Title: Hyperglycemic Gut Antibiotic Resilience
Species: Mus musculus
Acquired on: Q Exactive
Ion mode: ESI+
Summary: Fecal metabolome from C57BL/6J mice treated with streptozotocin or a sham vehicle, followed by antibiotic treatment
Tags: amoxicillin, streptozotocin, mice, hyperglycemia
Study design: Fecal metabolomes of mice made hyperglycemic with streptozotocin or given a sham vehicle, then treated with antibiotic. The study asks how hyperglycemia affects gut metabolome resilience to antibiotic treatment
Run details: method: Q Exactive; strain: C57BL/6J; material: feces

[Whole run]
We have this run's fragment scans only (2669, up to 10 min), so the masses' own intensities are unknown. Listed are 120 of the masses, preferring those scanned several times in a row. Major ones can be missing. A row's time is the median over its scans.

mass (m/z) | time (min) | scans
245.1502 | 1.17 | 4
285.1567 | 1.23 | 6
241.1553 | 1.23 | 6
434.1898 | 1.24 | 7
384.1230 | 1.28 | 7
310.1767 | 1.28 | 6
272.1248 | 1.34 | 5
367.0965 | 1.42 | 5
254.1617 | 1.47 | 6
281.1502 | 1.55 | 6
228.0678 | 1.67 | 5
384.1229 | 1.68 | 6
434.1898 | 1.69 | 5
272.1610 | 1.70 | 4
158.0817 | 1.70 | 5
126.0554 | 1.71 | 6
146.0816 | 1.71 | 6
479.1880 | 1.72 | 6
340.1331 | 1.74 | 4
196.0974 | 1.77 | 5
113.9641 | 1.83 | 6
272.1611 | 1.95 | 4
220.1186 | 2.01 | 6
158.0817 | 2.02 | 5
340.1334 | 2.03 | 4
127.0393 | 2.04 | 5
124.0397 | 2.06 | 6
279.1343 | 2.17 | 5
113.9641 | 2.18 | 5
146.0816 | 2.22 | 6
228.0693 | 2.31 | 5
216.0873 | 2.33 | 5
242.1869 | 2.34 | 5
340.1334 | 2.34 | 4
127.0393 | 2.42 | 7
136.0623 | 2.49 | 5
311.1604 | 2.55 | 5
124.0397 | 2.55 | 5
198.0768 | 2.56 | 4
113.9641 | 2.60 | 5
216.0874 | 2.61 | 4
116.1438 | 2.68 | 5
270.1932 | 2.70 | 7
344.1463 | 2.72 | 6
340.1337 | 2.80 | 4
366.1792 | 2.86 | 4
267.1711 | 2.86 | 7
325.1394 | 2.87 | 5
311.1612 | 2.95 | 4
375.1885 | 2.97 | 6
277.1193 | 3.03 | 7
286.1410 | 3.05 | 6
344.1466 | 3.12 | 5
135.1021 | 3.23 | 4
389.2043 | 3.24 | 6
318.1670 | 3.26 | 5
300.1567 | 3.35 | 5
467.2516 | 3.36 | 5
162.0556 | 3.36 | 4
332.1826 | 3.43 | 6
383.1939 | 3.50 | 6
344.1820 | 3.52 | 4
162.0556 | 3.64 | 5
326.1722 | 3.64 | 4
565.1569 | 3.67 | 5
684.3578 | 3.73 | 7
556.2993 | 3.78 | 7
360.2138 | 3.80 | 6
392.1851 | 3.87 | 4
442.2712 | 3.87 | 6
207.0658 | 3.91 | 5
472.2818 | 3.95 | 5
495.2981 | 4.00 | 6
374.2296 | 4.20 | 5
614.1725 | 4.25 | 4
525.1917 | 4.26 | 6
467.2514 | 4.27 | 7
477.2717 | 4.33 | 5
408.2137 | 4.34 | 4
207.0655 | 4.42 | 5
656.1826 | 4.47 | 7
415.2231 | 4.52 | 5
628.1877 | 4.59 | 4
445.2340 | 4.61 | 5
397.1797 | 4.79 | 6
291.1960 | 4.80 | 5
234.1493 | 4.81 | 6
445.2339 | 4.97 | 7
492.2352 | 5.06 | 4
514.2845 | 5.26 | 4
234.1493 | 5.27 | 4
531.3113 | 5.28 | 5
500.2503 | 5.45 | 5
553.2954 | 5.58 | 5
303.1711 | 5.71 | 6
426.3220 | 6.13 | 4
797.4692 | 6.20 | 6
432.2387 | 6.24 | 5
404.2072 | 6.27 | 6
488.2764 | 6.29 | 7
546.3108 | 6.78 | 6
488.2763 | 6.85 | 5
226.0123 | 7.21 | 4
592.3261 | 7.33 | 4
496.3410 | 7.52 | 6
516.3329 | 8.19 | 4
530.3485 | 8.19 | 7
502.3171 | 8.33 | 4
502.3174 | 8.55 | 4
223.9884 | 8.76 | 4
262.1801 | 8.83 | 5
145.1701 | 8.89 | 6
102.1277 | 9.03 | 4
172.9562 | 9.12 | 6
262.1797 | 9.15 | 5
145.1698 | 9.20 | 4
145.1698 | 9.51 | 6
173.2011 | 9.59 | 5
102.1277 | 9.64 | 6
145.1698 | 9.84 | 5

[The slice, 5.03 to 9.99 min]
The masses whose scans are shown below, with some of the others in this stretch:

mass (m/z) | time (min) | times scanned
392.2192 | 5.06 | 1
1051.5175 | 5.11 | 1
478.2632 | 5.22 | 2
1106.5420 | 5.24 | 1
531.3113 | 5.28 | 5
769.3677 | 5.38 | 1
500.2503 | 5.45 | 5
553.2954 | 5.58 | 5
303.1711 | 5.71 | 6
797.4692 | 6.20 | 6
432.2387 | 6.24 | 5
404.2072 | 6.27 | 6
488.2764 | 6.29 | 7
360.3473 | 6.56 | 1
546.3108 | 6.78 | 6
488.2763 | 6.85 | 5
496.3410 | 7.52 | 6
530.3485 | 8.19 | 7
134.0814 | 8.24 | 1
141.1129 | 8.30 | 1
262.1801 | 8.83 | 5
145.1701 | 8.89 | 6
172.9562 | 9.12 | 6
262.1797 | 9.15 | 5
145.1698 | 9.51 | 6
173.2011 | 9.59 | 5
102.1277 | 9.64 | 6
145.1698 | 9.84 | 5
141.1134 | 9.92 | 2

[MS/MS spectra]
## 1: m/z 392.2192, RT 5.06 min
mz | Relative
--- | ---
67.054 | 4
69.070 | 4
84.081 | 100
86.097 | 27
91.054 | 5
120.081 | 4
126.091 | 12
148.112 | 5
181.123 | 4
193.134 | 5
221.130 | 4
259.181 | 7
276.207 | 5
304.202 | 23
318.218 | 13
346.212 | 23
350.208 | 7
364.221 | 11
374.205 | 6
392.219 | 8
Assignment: Best ion formula, uncertain: C20H30N3O5+. (p = 0.78).
Fragment ions: 69.070 C5H9+; 84.081 C5H10N+; 86.097 C5H12N+; 91.054 C7H7+; 126.091 C7H12NO+; 148.112 C10H14N+; 193.134 C11H17N2O+; 259.181 C16H23N2O+; 276.207 C16H26N3O+; 304.202 C17H26N3O2+ loss of C3H4O3; 318.218 C18H28N3O2+ loss of C2H2O3; 346.212 C19H28N3O3+ loss of CH2O2; 350.208 C18H28N3O4+ loss of C2H2O; 392.219 C20H30N3O5+ (precursor)

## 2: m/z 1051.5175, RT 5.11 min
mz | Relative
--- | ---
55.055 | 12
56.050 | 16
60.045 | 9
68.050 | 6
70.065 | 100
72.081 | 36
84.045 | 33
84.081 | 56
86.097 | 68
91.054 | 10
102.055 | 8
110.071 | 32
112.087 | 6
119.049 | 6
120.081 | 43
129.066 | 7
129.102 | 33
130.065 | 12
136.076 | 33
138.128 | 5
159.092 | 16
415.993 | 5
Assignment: Small ions: 159.092 C10H11N2+, 138.128 C9H16N+, 136.076 C8H10NO+, 130.065 C9H8N+, 129.102 C6H13N2O+, 129.066 C5H9N2O2+, 120.081 C8H10N+, 112.087 C5H10N3+, 110.071 C5H8N3+, 102.055 C4H8NO2+, 91.054 C7H7+, 86.097 C5H12N+, 84.081 C5H10N+, 84.045 C4H6NO+, 72.081 C4H10N+, 70.065 C4H8N+, 68.050 C4H6N+, 60.045 C2H6NO+, 56.050 C3H6N+, 55.055 C4H7+.

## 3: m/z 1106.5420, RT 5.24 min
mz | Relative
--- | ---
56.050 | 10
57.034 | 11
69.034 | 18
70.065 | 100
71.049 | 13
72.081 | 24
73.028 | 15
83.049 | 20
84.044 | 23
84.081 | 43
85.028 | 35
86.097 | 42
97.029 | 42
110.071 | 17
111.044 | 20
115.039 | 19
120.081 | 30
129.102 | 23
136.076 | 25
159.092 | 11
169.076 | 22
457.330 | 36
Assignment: Best ion formula, uncertain: C52H84NO24+. (p = 0.58).
Fragment ions: 57.034 C3H5O+; 69.034 C4H5O+; 71.049 C4H7O+; 73.028 C3H5O2+; 83.049 C5H7O+; 85.028 C4H5O2+; 97.029 C5H5O2+; 111.044 C6H7O2+; 115.039 C5H7O3+; 457.330 C29H45O4+

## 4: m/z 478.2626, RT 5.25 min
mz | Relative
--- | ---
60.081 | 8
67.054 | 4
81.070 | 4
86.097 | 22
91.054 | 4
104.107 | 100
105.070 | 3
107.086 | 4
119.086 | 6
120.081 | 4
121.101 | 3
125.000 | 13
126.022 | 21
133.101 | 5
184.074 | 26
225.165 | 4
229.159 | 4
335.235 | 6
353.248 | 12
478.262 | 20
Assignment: [M+H-2H2O]+ of C26H43NO7S; a weak lead is CC(CCC(=O)NCCS(=O)(=O)O)C1CCC2C3C(O)CC4CC(=O)CCC4(C)C3CC(O)C12C or something close to it. (p = 0.53).
Fragment ions: 60.081 C3H10N+; 86.097 C5H12N+; 104.107 C5H14NO+; 119.086 C9H11+; 126.022 C2H8NO3S+; 133.101 C10H13+; 353.248 C24H33O2+; 478.262 C26H40NO5S+ (precursor)

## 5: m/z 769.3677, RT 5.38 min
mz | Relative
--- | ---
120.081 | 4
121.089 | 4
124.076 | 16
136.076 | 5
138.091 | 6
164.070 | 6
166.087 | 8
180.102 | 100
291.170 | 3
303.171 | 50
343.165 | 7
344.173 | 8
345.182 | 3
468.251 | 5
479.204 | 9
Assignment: Best ion formula, uncertain: C39H53N4O12+. (p = 0.59).
Fragment ions: 124.076 C7H10NO+; 136.076 C8H10NO+; 138.091 C8H12NO+; 164.070 C9H10NO2+; 166.087 C9H12NO2+; 180.102 C10H14NO2+; 303.171 C17H23N2O3+; 343.165 C19H23N2O4+; 468.251 C26H34N3O5+; 479.204 C23H31N2O9+

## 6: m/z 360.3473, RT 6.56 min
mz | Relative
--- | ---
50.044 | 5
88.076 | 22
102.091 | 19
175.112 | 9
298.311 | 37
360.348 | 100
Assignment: Ion C21H46NO3+, likely [M+H]+ of C21H45NO3; structure open. (p = 0.86). Class: Organonitrogen compounds. A better scan would help confirm this.
Fragment ions: 88.076 C4H10NO+; 102.091 C5H12NO+; 298.311 C19H40NO+ loss of C2H6O2; 360.348 C21H46NO3+ (precursor)
Chance of each structure for C21H45NO3 [M+H]+: CCCCCCCCCCCCCCCN(CCO)CCOCCO (in silico) 18%; something else 82%

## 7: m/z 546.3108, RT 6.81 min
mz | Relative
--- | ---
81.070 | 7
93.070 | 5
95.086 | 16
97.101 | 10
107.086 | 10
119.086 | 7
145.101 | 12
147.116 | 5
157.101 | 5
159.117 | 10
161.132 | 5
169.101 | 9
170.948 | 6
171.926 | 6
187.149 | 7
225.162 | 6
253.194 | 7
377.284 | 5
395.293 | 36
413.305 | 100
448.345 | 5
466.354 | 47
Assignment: Ion formula C27H48NO8S+; adduct and structure open.

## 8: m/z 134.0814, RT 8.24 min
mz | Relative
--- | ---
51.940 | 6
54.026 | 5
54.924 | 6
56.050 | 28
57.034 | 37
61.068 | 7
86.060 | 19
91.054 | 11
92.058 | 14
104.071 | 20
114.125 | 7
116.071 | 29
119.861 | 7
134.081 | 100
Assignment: Ion C5H12NO3+, likely [M+H]+ of C5H11NO3; structure open. (p = 0.89).
Fragment ions: 56.050 C3H6N+ loss of C2H6O3; 57.034 C3H5O+ loss of C2H7NO2; 86.060 C4H8NO+ loss of CH4O2; 104.071 C4H10NO2+ loss of CH2O; 116.071 C5H10NO2+ loss of H2O; 134.081 C5H12NO3+ (precursor)
Chance of each structure for C5H11NO3 [M+H]+: [4-(hydroxymethyl)-1,3-oxazolidin-4-yl]methanol, OCC1(CO)COCN1 30%; 6-amino-1,3-dioxepan-5-ol, NC1COCOCC1O 5%; something else 65%

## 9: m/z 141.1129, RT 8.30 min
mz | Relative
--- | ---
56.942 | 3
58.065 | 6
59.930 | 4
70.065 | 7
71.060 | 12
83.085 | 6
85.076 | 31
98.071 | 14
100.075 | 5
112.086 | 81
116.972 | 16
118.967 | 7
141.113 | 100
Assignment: Small ions: 112.086 C5H10N3+, 100.075 C5H10NO+, 98.071 C4H8N3+, 85.076 C4H9N2+, 83.085 C6H11+, 71.060 C3H7N2+, 70.065 C4H8N+, 58.065 C3H8N+.

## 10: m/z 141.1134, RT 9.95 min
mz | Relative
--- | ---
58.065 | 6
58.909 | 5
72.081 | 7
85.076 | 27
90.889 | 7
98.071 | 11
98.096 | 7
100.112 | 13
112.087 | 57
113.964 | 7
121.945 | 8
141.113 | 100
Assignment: Likely Methenamine, C1N2CN3CN1CN(C2)C3 (C6H12N4, [M+H]+). (p = 0.85).
Fragment ions: 58.065 C3H8N+ loss of C3H5N3; 72.081 C4H10N+ loss of C2H3N3; 85.076 C4H9N2+ loss of C2H4N2; 98.071 C4H8N3+ loss of C2H5N; 112.087 C5H10N3+ loss of CH3N; 141.113 C6H13N4+ (precursor)
Chance of each structure for C6H12N4 [M+H]+: Methenamine, C1N2CN3CN1CN(C2)C3 85%; something else 15%

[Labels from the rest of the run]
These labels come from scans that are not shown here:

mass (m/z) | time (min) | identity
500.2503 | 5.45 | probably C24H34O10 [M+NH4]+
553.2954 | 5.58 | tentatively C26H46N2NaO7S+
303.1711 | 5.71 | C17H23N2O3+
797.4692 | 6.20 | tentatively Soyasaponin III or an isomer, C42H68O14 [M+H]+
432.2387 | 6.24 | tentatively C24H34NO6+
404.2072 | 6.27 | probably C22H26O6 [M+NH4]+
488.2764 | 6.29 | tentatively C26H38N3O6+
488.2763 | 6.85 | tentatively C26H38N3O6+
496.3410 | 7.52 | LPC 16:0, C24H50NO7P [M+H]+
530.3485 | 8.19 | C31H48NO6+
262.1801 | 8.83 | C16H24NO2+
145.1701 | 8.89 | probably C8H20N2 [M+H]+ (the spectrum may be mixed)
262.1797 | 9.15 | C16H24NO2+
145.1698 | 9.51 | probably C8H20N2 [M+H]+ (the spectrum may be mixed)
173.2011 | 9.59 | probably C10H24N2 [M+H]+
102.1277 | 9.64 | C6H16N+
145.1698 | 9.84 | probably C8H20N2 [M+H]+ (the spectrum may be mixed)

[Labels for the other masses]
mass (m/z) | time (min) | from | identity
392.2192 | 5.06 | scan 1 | tentatively C20H30N3O5+
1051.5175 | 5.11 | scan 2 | unknown
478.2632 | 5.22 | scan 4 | tentatively CC(CCC(=O)NCCS(=O)(=O)O)C1CCC2C3C(O)CC4CC(=O)CCC4(C)C3CC(O)C12C or an isomer, C26H43NO7S [M+H-2H2O]+
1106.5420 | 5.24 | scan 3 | tentatively C52H84NO24+
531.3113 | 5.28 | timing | probably [M+NH4]+ of the molecule that gives 478.2632 (C26H43NO7S)
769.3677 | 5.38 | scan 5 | tentatively C39H53N4O12+
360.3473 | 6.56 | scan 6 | probably C21H45NO3 [M+H]+
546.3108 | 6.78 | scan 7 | probably C27H48NO8S+
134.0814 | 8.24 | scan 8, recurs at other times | probably C5H11NO3 [M+H]+ (perhaps background, or a peak's tail)
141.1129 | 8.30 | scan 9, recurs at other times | unknown (perhaps background, or a peak's tail)
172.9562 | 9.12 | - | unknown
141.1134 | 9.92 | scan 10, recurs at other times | likely Methenamine, C6H12N4 [M+H]+, usually a lab contaminant (perhaps background, or a peak's tail)

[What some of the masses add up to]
- At 5.22 min, 2 masses probably come from one molecule, tentatively CC(CCC(=O)NCCS(=O)(=O)O)C1CCC2C3C(O)CC4CC(=O)CCC4(C)C3CC(O)C12C or an isomer (C26H43NO7S): 478.2632 [M+H-2H2O]+ and 531.3113 [M+NH4]+.